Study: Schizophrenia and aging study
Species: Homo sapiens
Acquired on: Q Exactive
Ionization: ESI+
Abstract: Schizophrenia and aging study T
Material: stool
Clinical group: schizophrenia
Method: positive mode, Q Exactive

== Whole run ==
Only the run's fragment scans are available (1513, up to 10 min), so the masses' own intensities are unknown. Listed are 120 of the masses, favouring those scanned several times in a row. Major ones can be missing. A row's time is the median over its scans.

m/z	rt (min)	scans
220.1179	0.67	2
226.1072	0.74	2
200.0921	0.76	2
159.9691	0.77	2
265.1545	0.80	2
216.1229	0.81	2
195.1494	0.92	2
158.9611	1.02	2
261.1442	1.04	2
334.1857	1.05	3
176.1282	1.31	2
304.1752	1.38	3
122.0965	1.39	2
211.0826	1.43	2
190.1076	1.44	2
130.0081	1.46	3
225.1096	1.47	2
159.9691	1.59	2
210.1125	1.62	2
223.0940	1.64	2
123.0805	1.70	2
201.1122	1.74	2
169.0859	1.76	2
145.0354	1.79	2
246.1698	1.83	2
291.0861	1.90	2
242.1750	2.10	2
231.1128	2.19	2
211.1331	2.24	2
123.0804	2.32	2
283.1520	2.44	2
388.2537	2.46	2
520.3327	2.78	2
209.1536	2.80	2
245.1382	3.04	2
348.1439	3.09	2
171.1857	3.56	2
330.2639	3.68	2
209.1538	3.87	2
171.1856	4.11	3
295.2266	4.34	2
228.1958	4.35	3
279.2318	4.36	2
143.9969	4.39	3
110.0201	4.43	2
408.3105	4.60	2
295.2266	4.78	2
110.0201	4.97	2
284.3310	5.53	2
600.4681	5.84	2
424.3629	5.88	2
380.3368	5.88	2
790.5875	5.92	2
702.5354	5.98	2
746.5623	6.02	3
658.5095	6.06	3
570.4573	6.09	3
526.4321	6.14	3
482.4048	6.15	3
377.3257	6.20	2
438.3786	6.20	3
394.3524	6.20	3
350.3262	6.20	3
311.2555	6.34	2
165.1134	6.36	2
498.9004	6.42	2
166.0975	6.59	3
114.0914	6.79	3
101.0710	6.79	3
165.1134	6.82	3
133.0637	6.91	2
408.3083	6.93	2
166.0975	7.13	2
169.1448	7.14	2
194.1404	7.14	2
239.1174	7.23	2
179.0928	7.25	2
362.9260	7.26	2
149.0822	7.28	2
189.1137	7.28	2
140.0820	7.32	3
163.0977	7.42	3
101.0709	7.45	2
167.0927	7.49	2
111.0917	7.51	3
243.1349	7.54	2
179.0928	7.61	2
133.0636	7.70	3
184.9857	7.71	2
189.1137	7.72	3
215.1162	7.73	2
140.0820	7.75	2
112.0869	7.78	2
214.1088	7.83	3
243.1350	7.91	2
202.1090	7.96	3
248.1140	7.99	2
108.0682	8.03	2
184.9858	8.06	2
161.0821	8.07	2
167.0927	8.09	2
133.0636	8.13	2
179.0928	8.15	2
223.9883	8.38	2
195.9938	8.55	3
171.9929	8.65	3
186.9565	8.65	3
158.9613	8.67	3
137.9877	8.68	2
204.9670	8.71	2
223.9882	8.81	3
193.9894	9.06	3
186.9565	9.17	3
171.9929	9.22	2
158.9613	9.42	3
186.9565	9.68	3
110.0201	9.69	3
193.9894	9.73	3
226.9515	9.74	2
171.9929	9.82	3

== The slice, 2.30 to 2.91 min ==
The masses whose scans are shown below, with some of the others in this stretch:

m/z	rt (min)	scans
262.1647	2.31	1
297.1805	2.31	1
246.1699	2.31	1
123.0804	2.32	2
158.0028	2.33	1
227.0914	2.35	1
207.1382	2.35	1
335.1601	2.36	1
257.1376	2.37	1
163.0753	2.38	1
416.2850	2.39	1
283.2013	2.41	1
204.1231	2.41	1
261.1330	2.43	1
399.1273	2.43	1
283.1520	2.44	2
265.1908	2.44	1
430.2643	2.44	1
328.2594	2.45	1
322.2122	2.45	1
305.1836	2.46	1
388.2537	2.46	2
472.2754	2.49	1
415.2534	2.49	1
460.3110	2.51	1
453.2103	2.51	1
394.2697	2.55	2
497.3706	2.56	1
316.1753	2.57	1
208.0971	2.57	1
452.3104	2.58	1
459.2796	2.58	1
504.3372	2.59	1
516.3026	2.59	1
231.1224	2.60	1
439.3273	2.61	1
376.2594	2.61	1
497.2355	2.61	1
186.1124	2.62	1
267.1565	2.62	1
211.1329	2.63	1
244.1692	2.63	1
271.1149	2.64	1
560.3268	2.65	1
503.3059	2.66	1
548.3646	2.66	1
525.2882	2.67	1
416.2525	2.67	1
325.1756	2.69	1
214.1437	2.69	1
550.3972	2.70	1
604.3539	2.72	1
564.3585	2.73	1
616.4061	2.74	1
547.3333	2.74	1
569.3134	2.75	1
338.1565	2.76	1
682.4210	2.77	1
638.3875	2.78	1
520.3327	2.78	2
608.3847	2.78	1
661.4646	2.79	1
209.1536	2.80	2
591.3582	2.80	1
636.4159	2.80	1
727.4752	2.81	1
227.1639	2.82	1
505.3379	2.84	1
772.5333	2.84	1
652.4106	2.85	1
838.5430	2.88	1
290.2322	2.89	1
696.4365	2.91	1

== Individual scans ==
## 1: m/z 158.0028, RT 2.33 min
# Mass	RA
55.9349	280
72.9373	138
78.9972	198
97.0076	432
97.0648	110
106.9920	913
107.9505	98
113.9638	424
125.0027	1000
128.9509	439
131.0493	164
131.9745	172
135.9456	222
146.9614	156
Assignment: Probably not a sample metabolite as such: iron adduct ion, FeC5H10O2+. This scan alone may not settle the call. Estimated probability 0.95.

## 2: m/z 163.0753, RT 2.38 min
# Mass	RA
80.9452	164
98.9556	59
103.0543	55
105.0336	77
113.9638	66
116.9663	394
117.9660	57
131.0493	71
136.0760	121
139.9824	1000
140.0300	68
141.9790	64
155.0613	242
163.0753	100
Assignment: Tentative composition C10H11O2+. May be an in-source fragment. Much of the strong signal is not assigned to this ion.

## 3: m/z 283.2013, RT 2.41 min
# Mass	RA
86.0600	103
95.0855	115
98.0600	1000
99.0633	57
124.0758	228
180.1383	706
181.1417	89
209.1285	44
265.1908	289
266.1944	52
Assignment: Ion formula C15H27N2O3+; adduct and structure open. Estimated probability 0.96.
Annotated peaks: 86.0600 C4H8NO+; 95.0855 C7H11+; 98.0600 C5H8NO+; 124.0758 C7H10NO+; 180.1383 C11H18NO+; 209.1285 C11H17N2O2+; 265.1908 C15H25N2O2+

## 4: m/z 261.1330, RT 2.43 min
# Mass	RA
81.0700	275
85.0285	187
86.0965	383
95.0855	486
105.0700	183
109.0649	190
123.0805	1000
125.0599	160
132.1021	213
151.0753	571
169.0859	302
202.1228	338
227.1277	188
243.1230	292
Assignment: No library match. Formula: undetermined. Losses from the precursor: H2O to 243.1230, C6H12O6 to 81.0700. By mass alone: 132.1021 C6H14NO2+, 125.0599 C7H9O2+, 123.0805 C8H11O+, 109.0649 C7H9O+, 95.0855 C7H11+, 86.0965 C5H12N+, 85.0285 C4H5O2+, 81.0700 C6H9+.

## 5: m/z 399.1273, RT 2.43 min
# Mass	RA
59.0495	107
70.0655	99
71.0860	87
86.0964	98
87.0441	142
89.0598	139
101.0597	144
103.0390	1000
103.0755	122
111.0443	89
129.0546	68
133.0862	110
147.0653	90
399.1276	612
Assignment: Probably not a sample metabolite as such: magnesium adduct ion, MgC18H21N3O6+. Estimated probability 0.53.

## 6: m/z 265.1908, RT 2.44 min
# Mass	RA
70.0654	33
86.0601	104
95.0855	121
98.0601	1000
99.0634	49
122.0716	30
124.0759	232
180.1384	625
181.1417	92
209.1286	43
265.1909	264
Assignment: Ion formula C15H25N2O2+; adduct and structure open. Estimated probability 0.99.
Annotated peaks: 86.0601 C4H8NO+; 95.0855 C7H11+; 98.0601 C5H8NO+; 124.0759 C7H10NO+; 180.1384 C11H18NO+; 209.1286 C11H17N2O2+; 265.1909 precursor

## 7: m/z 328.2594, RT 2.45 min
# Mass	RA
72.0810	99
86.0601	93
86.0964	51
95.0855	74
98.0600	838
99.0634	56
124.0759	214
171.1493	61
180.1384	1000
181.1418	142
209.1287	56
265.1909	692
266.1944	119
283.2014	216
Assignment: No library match. Candidate ion formulas, none certain: C17H34N3O3+, score 0.51. Top candidate: [M+H]+ of C17H33N3O3. If C17H34N3O3+: peaks explained: 283.2014 C15H27N2O3+, 265.1909 C15H25N2O2+, 180.1384 C11H18NO+, 171.1493 C9H19N2O+, 124.0759 C7H10NO+, 98.0600 C5H8NO+, 95.0855 C7H11+, 86.0964 C5H12N+, 86.0601 C4H8NO+, 72.0810 C4H10N+. Losses from the precursor: C2H7N to 283.2014.

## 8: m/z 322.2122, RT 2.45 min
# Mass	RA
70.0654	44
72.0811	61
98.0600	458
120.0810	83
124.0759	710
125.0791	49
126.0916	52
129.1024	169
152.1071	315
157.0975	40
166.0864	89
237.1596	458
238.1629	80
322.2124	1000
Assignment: Tentative composition C17H28N3O3+. Estimated probability 0.53.
Annotated peaks: 70.0654 C4H8N+; 72.0811 C4H10N+; 98.0600 C5H8NO+; 120.0810 C8H10N+; 124.0759 C7H10NO+; 126.0916 C7H12NO+; 129.1024 C6H13N2O+; 152.1071 C9H14NO+; 157.0975 C7H13N2O2+; 166.0864 C9H12NO2+; 237.1596 C13H21N2O2+; 322.2124 precursor
Structure candidates for C17H27N3O3 [M+H]+, most likely first: O=C1CCCN1CCC(CCN1CCCC1=O)N1CCCC1=O (in silico), p=0.14; not listed, p=0.86

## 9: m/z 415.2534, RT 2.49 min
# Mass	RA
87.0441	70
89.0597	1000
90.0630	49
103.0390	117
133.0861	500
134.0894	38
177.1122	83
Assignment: C18H38O10, [M+H]+: Nonaethylene glycol or an isomer (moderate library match). OCCOCCOCCOCCOCCOCCOCCOCCOCCO. Compound class: Organic oxygen compounds / Organooxygen compounds.
Annotated peaks: 87.0441 C4H7O2+; 89.0597 C4H9O2+; 133.0861 C6H13O3+; 177.1122 C8H17O4+

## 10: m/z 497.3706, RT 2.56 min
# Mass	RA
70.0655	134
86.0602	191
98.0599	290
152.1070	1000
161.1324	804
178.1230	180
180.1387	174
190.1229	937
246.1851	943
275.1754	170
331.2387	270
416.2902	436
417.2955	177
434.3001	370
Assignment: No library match. Candidate ion formulas, none certain: C24H54N2O6P+, score 0.08. By mass alone: 161.1324 C12H17+, 152.1070 C9H14NO+, 98.0599 C5H8NO+, 86.0602 C4H8NO+, 70.0655 C4H8N+.

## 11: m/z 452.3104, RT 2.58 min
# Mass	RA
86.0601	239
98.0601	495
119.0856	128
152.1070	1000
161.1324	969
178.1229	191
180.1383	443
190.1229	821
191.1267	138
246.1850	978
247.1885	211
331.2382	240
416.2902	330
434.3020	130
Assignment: Tentative composition C24H42N3O5+. Estimated probability 0.70.
Annotated peaks: 86.0601 C4H8NO+; 98.0601 C5H8NO+; 119.0856 C9H11+; 152.1070 C9H14NO+; 161.1324 C12H17+; 178.1229 C11H16NO+; 180.1383 C11H18NO+; 190.1229 C12H16NO+; 246.1850 C16H24NO+; 331.2382 C20H31N2O2+; 416.2902 C24H38N3O3+; 434.3020 C24H40N3O4+

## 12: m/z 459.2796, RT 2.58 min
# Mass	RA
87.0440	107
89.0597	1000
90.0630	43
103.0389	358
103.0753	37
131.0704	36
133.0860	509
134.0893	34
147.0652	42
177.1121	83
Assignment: [M+H]+ of C20H42O11, probably decaethylene glycol, OCCOCCOCCOCCOCCOCCOCCOCCOCCOCCO. Estimated probability 0.79. Class: Organooxygen compounds.
Annotated peaks: 87.0440 C4H7O2+; 89.0597 C4H9O2+ (*CCOCCO); 103.0389 C4H7O3+; 133.0860 C6H13O3+ (*CCOCCOCCO); 147.0652 C6H11O4+; 177.1121 C8H17O4+ (*CCOCCOCCOCCO)
Structure candidates for C20H42O11 [M+H]+, most likely first: decaethylene glycol, OCCOCCOCCOCCOCCOCCOCCOCCOCCOCCO, p=0.79; not listed, p=0.21

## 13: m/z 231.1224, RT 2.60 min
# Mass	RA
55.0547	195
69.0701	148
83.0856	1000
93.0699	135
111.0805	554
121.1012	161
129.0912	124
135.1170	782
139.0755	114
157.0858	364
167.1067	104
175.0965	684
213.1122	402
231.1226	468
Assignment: Ion formula C11H19O5+; adduct and structure open. Estimated probability 1.00.
Annotated peaks: 55.0547 C4H7+; 69.0701 C5H9+; 83.0856 C6H11+; 93.0699 C7H9+; 111.0805 C7H11O+; 121.1012 C9H13+; 129.0912 C7H13O2+; 135.1170 C10H15+; 139.0755 C8H11O2+; 157.0858 C8H13O3+; 167.1067 C10H15O2+; 175.0965 C8H15O4+; 213.1122 C11H17O4+; 231.1226 precursor

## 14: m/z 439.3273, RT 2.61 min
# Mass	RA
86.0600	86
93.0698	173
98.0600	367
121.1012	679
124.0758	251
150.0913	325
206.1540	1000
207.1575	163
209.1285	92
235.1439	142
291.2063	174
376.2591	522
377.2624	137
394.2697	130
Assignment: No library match. Candidate ion formulas, none certain: C23H43N4O4+, score 0.40. Losses from the precursor: C2H7N to 394.2697. By mass alone: 150.0913 C9H12NO+, 124.0758 C7H10NO+, 121.1012 C9H13+, 98.0600 C5H8NO+, 93.0698 C7H9+, 86.0600 C4H8NO+.

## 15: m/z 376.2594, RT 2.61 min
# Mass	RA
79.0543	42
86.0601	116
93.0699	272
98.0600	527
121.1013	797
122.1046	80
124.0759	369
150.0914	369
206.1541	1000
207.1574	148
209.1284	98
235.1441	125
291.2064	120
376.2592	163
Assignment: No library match. Candidate ion formulas, none certain: C21H34N3O3+, score 0.75. Top candidate: [M+H]+ of C21H33N3O3. If C21H34N3O3+: assigned ions: 291.2064 C17H27N2O2+, 235.1441 C13H19N2O2+, 209.1284 C11H17N2O2+, 206.1541 C13H20NO+, 150.0914 C9H12NO+, 124.0759 C7H10NO+, 121.1013 C9H13+, 98.0600 C5H8NO+, 93.0699 C7H9+, 86.0601 C4H8NO+, 79.0543 C6H7+.

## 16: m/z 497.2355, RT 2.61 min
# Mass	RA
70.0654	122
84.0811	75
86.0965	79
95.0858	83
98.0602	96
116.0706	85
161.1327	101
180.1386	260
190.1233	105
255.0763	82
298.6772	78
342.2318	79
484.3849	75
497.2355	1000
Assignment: Comes out with scan 12, and the two masses fit one molecule, C20H42O11, as [M+H]+ there and [M+K]+ here. Going by this scan only: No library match. Formula: undetermined. By mass alone: 161.1327 C12H17+, 116.0706 C5H10NO2+, 98.0602 C5H8NO+, 95.0858 C7H11+, 86.0965 C5H12N+, 84.0811 C5H10N+, 70.0654 C4H8N+.

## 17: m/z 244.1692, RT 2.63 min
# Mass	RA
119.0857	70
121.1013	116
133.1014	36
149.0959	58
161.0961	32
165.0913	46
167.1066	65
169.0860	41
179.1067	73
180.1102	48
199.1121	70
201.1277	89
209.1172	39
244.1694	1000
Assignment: [M+H]+ of C16H21NO; best candidate, uncertain: 3-Hydroxymorphinan, Oc1ccc2c(c1)C13CCCCC1C(C2)NCC3. Estimated probability 0.61.
Annotated peaks: 119.0857 C9H11+; 121.1013 C9H13+; 133.1014 C10H13+; 149.0959 C10H13O+; 161.0961 C11H13O+; 199.1121 C14H15O+; 201.1277 C14H17O+; 244.1694 precursor
Structure candidates for C16H21NO [M+H]+, most likely first: 3-Hydroxymorphinan, Oc1ccc2c(c1)C13CCCCC1C(C2)NCC3, p=0.61; O=C1CC=CC2=C1CC1NCCC23CCCCC13, p=0.07; not listed, p=0.32

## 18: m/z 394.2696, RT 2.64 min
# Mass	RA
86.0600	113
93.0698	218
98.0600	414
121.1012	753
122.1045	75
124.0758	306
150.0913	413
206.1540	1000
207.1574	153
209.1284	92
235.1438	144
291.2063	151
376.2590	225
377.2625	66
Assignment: Tentative composition C21H36N3O4+. Estimated probability 0.80.
Annotated peaks: 86.0600 C4H8NO+; 93.0698 C7H9+; 98.0600 C5H8NO+; 121.1012 C9H13+; 124.0758 C7H10NO+; 150.0913 C9H12NO+; 206.1540 C13H20NO+; 209.1284 C11H17N2O2+; 235.1438 C13H19N2O2+; 291.2063 C17H27N2O2+; 376.2590 C21H34N3O3+

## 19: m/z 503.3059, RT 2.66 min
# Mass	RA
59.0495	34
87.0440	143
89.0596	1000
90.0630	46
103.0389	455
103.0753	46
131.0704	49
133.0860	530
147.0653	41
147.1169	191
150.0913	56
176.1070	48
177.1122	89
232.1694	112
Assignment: Tentative: undecaethylene glycol (C22H46O12, [M+H]+), OCCOCCOCCOCCOCCOCCOCCOCCOCCOCCOCCO, or a close isomer. Compound class: Organic oxygen compounds > Organooxygen compounds.
Annotated peaks: 87.0440 C4H7O2+; 89.0596 C4H9O2+; 131.0704 C6H11O3+; 133.0860 C6H13O3+; 177.1122 C8H17O4+

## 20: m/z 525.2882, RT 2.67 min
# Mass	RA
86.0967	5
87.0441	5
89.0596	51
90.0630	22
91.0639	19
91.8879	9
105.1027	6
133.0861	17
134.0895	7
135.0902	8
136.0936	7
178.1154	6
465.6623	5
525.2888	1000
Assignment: Appears at about the same time as scan 19, and together they fit one molecule, C22H46O12, as [M+H]+ there and [M+Na]+ here. Without that clue: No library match. Formula: undetermined. By mass alone: 133.0861 C6H13O3+, 105.1027 C4H13N2O+, 89.0596 C4H9O2+, 87.0441 C4H7O2+, 86.0967 C5H12N+.

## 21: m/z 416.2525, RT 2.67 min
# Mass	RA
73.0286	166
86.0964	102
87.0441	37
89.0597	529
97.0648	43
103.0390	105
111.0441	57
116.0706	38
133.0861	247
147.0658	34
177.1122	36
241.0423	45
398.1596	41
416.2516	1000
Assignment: Tentative composition C21H35N3NaO4+. This ion alone may not settle the call. Estimated probability 0.69.
Annotated peaks: 73.0286 C3H5O2+; 86.0964 C5H12N+; 87.0441 C4H7O2+; 97.0648 C6H9O+; 103.0390 C4H7O3+; 111.0441 C6H7O2+; 116.0706 C5H10NO2+; 147.0658 C6H11O4+; 416.2516 precursor

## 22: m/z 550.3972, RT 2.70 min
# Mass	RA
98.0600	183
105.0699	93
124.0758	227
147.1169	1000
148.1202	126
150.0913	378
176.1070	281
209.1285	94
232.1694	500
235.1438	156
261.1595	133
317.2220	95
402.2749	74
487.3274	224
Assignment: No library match. Formula: undetermined. By mass alone: 150.0913 C9H12NO+, 147.1169 C11H15+, 124.0758 C7H10NO+, 105.0699 C8H9+, 98.0600 C5H8NO+.

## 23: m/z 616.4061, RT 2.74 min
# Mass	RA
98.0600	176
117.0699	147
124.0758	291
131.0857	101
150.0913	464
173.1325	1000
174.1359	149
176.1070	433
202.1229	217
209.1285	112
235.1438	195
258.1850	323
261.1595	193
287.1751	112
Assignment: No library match. Formula: undetermined. By mass alone: 173.1325 C13H17+, 150.0913 C9H12NO+, 131.0857 C10H11+, 124.0758 C7H10NO+, 117.0699 C9H9+, 98.0600 C5H8NO+.

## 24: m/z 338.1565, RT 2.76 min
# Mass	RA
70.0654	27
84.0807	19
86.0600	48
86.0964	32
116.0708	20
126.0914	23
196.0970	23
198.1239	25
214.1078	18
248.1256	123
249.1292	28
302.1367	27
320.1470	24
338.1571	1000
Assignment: C15H25NNaO6+; most likely C15H25NO6 as [M+Na]+. No structure assigned. This scan alone may not settle the call. Estimated probability 0.82.
Annotated peaks: 70.0654 C4H8N+; 84.0807 C5H10N+; 86.0600 C4H8NO+; 86.0964 C5H12N+; 116.0708 C5H10NO2+; 126.0914 C7H12NO+; 196.0970 C10H14NO3+; 214.1078 C10H16NO4+; 248.1256 C12H19NNaO3+; 320.1470 C15H23NNaO5+; 338.1571 precursor

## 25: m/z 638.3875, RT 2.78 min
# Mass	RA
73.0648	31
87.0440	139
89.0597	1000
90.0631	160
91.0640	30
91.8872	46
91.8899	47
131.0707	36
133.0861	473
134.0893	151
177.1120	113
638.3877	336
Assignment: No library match. Formula: undetermined. By mass alone: 133.0861 C6H13O3+, 89.0597 C4H9O2+, 87.0440 C4H7O2+.

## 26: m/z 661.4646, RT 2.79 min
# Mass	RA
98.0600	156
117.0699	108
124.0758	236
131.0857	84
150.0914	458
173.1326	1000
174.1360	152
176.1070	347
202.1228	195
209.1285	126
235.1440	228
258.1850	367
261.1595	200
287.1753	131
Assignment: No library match. Formula: undetermined. By mass alone: 173.1326 C13H17+, 150.0914 C9H12NO+, 131.0857 C10H11+, 124.0758 C7H10NO+, 117.0699 C9H9+, 98.0600 C5H8NO+.

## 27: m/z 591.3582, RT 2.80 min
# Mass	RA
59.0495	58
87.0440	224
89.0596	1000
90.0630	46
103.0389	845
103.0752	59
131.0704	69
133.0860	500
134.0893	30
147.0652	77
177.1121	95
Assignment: [M+H]+ of C26H54O14; best candidate, uncertain: HO-PEG13-OH, OCCOCCOCCOCCOCCOCCOCCOCCOCCOCCOCCOCCOCCO. Estimated probability 0.68. Class: Organooxygen compounds.
Annotated peaks: 59.0495 C3H7O+; 87.0440 C4H7O2+; 89.0596 C4H9O2+; 103.0389 C4H7O3+; 103.0752 C5H11O2+; 131.0704 C6H11O3+; 133.0860 C6H13O3+; 147.0652 C6H11O4+; 177.1121 C8H17O4+
Structure candidates for C26H54O14 [M+H]+, most likely first: HO-PEG13-OH, OCCOCCOCCOCCOCCOCCOCCOCCOCCOCCOCCOCCOCCO, p=0.68; not listed, p=0.32

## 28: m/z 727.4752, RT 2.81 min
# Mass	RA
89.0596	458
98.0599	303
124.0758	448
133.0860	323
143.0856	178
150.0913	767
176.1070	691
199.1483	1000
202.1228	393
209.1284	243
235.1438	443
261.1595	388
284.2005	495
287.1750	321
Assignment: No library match. Formula: undetermined. By mass alone: 150.0913 C9H12NO+, 143.0856 C11H11+, 133.0860 C6H13O3+, 124.0758 C7H10NO+, 98.0599 C5H8NO+, 89.0596 C4H9O2+.

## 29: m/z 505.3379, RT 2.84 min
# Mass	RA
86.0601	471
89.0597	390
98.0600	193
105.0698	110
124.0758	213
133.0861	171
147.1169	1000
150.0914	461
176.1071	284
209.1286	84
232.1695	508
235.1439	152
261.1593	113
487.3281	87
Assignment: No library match. Formula: undetermined. By mass alone: 150.0914 C9H12NO+, 147.1169 C11H15+, 133.0861 C6H13O3+, 124.0758 C7H10NO+, 105.0698 C8H9+, 98.0600 C5H8NO+, 89.0597 C4H9O2+, 86.0601 C4H8NO+.

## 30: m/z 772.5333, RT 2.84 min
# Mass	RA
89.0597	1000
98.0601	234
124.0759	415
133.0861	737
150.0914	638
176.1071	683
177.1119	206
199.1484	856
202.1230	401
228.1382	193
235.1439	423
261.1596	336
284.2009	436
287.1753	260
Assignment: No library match. Formula: undetermined. By mass alone: 150.0914 C9H12NO+, 133.0861 C6H13O3+, 124.0759 C7H10NO+, 98.0601 C5H8NO+, 89.0597 C4H9O2+.

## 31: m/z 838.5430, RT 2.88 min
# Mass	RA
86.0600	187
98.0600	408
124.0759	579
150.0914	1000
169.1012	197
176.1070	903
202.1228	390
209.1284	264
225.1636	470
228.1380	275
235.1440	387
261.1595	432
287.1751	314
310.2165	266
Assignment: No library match. Formula: undetermined. By mass alone: 169.1012 C13H13+, 150.0914 C9H12NO+, 124.0759 C7H10NO+, 98.0600 C5H8NO+, 86.0600 C4H8NO+.

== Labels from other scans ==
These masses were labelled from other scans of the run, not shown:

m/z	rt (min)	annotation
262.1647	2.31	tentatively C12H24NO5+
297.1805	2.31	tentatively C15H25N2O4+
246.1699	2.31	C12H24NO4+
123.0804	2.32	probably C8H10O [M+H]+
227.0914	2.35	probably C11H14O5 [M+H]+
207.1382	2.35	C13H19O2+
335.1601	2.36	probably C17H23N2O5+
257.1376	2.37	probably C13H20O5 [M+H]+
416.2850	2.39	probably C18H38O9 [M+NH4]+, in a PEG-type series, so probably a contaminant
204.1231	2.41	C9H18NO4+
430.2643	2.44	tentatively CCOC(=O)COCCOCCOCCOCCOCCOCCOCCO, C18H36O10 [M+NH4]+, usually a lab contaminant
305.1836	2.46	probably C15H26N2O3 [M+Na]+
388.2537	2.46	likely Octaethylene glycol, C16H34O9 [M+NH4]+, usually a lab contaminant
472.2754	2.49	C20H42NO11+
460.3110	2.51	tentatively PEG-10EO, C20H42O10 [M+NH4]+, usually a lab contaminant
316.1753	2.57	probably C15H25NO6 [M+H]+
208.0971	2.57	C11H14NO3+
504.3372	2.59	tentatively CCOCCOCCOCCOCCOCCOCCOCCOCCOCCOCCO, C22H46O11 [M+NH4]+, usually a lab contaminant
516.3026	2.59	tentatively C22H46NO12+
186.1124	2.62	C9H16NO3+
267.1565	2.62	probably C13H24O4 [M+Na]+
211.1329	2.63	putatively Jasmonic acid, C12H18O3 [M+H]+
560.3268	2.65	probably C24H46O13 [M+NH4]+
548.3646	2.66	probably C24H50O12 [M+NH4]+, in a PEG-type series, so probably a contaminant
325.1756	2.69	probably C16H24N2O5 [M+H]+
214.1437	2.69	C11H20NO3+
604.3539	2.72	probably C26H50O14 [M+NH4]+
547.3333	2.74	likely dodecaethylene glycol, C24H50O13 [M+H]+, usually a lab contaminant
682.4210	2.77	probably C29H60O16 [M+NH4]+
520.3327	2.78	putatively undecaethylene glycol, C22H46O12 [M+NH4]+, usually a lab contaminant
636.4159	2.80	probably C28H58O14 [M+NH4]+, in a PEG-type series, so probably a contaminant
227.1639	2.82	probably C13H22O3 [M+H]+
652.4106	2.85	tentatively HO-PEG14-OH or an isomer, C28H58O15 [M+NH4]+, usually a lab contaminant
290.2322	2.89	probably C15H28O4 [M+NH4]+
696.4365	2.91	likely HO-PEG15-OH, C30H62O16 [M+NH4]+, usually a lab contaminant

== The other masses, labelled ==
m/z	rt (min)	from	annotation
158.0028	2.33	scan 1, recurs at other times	probably an iron adduct ion (perhaps background, or a peak's tail)
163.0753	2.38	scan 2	tentatively C10H11O2+ (the spectrum may be mixed)
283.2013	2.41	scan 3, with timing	probably [M+H]+ of the molecule that gives 305.1836 (C15H26N2O3)
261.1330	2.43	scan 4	unknown
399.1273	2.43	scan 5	probably a magnesium adduct ion
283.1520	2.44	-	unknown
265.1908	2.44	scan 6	C15H25N2O2+
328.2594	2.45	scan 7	unknown
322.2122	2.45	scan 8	tentatively C17H28N3O3+
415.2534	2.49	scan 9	tentatively Nonaethylene glycol or an isomer, C18H38O10 [M+H]+, usually a lab contaminant
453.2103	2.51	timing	probably [M+K]+ of the molecule that gives 415.2534 (tentatively Nonaethylene glycol or an isomer), usually a lab contaminant
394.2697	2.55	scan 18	tentatively C21H36N3O4+
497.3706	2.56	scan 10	unknown
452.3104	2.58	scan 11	tentatively C24H42N3O5+
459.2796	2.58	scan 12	likely decaethylene glycol, C20H42O11 [M+H]+, usually a lab contaminant
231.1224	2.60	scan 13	C11H19O5+
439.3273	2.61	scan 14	unknown
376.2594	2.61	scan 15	unknown
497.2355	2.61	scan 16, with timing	probably [M+K]+ of the molecule that gives 459.2796 (likely decaethylene glycol), usually a lab contaminant
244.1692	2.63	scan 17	tentatively 3-Hydroxymorphinan, C16H21NO [M+H]+
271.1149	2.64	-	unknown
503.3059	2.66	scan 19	tentatively undecaethylene glycol or an isomer, C22H46O12 [M+H]+, usually a lab contaminant
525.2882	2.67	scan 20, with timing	probably [M+Na]+ of the molecule that gives 503.3059 (tentatively undecaethylene glycol or an isomer), usually a lab contaminant
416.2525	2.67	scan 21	tentatively C21H35N3NaO4+
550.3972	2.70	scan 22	unknown
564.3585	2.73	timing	probably [M+NH4]+ of the molecule that gives 547.3333 (likely dodecaethylene glycol), usually a lab contaminant
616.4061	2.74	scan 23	unknown
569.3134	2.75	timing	probably [M+Na]+ of the molecule that gives 547.3333 (likely dodecaethylene glycol), usually a lab contaminant
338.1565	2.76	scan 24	probably C15H25NO6 [M+Na]+
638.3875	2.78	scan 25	unknown
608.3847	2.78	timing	probably [M+NH4]+ of the molecule that gives 591.3582 (tentatively HO-PEG13-OH), usually a lab contaminant
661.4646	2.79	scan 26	unknown
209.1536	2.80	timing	probably [M+H-H2O]+ of the molecule that gives 227.1639 (C13H22O3)
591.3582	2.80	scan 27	tentatively HO-PEG13-OH, C26H54O14 [M+H]+, usually a lab contaminant
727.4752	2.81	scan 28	unknown
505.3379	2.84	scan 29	unknown
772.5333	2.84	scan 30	unknown
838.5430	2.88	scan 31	unknown

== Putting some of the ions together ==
- At 2.46 min, 2 masses probably come from one molecule, C15H26N2O3: 305.1836 [M+Na]+ and 283.2013 [M+H]+.
- At 2.49 min, 2 masses probably come from one molecule, tentatively Nonaethylene glycol or an isomer (C18H38O10), usually a lab contaminant: 415.2534 [M+H]+ and 453.2103 [M+K]+.
- At 2.58 min, 2 masses probably come from one molecule, likely decaethylene glycol (C20H42O11), usually a lab contaminant: 459.2796 [M+H]+ and 497.2355 [M+K]+.
- At 2.66 min, 2 masses probably come from one molecule, tentatively undecaethylene glycol or an isomer (C22H46O12), usually a lab contaminant: 503.3059 [M+H]+ and 525.2882 [M+Na]+.
- At 2.74 min, 3 masses probably come from one molecule, likely dodecaethylene glycol (C24H50O13), usually a lab contaminant: 547.3333 [M+H]+, 569.3134 [M+Na]+ and 564.3585 [M+NH4]+.
- At 2.80 min, 2 masses probably come from one molecule, tentatively HO-PEG13-OH (C26H54O14), usually a lab contaminant: 591.3582 [M+H]+ and 608.3847 [M+NH4]+.
- At 2.82 min, 2 masses probably come from one molecule, C13H22O3: 227.1639 [M+H]+ and 209.1536 [M+H-H2O]+.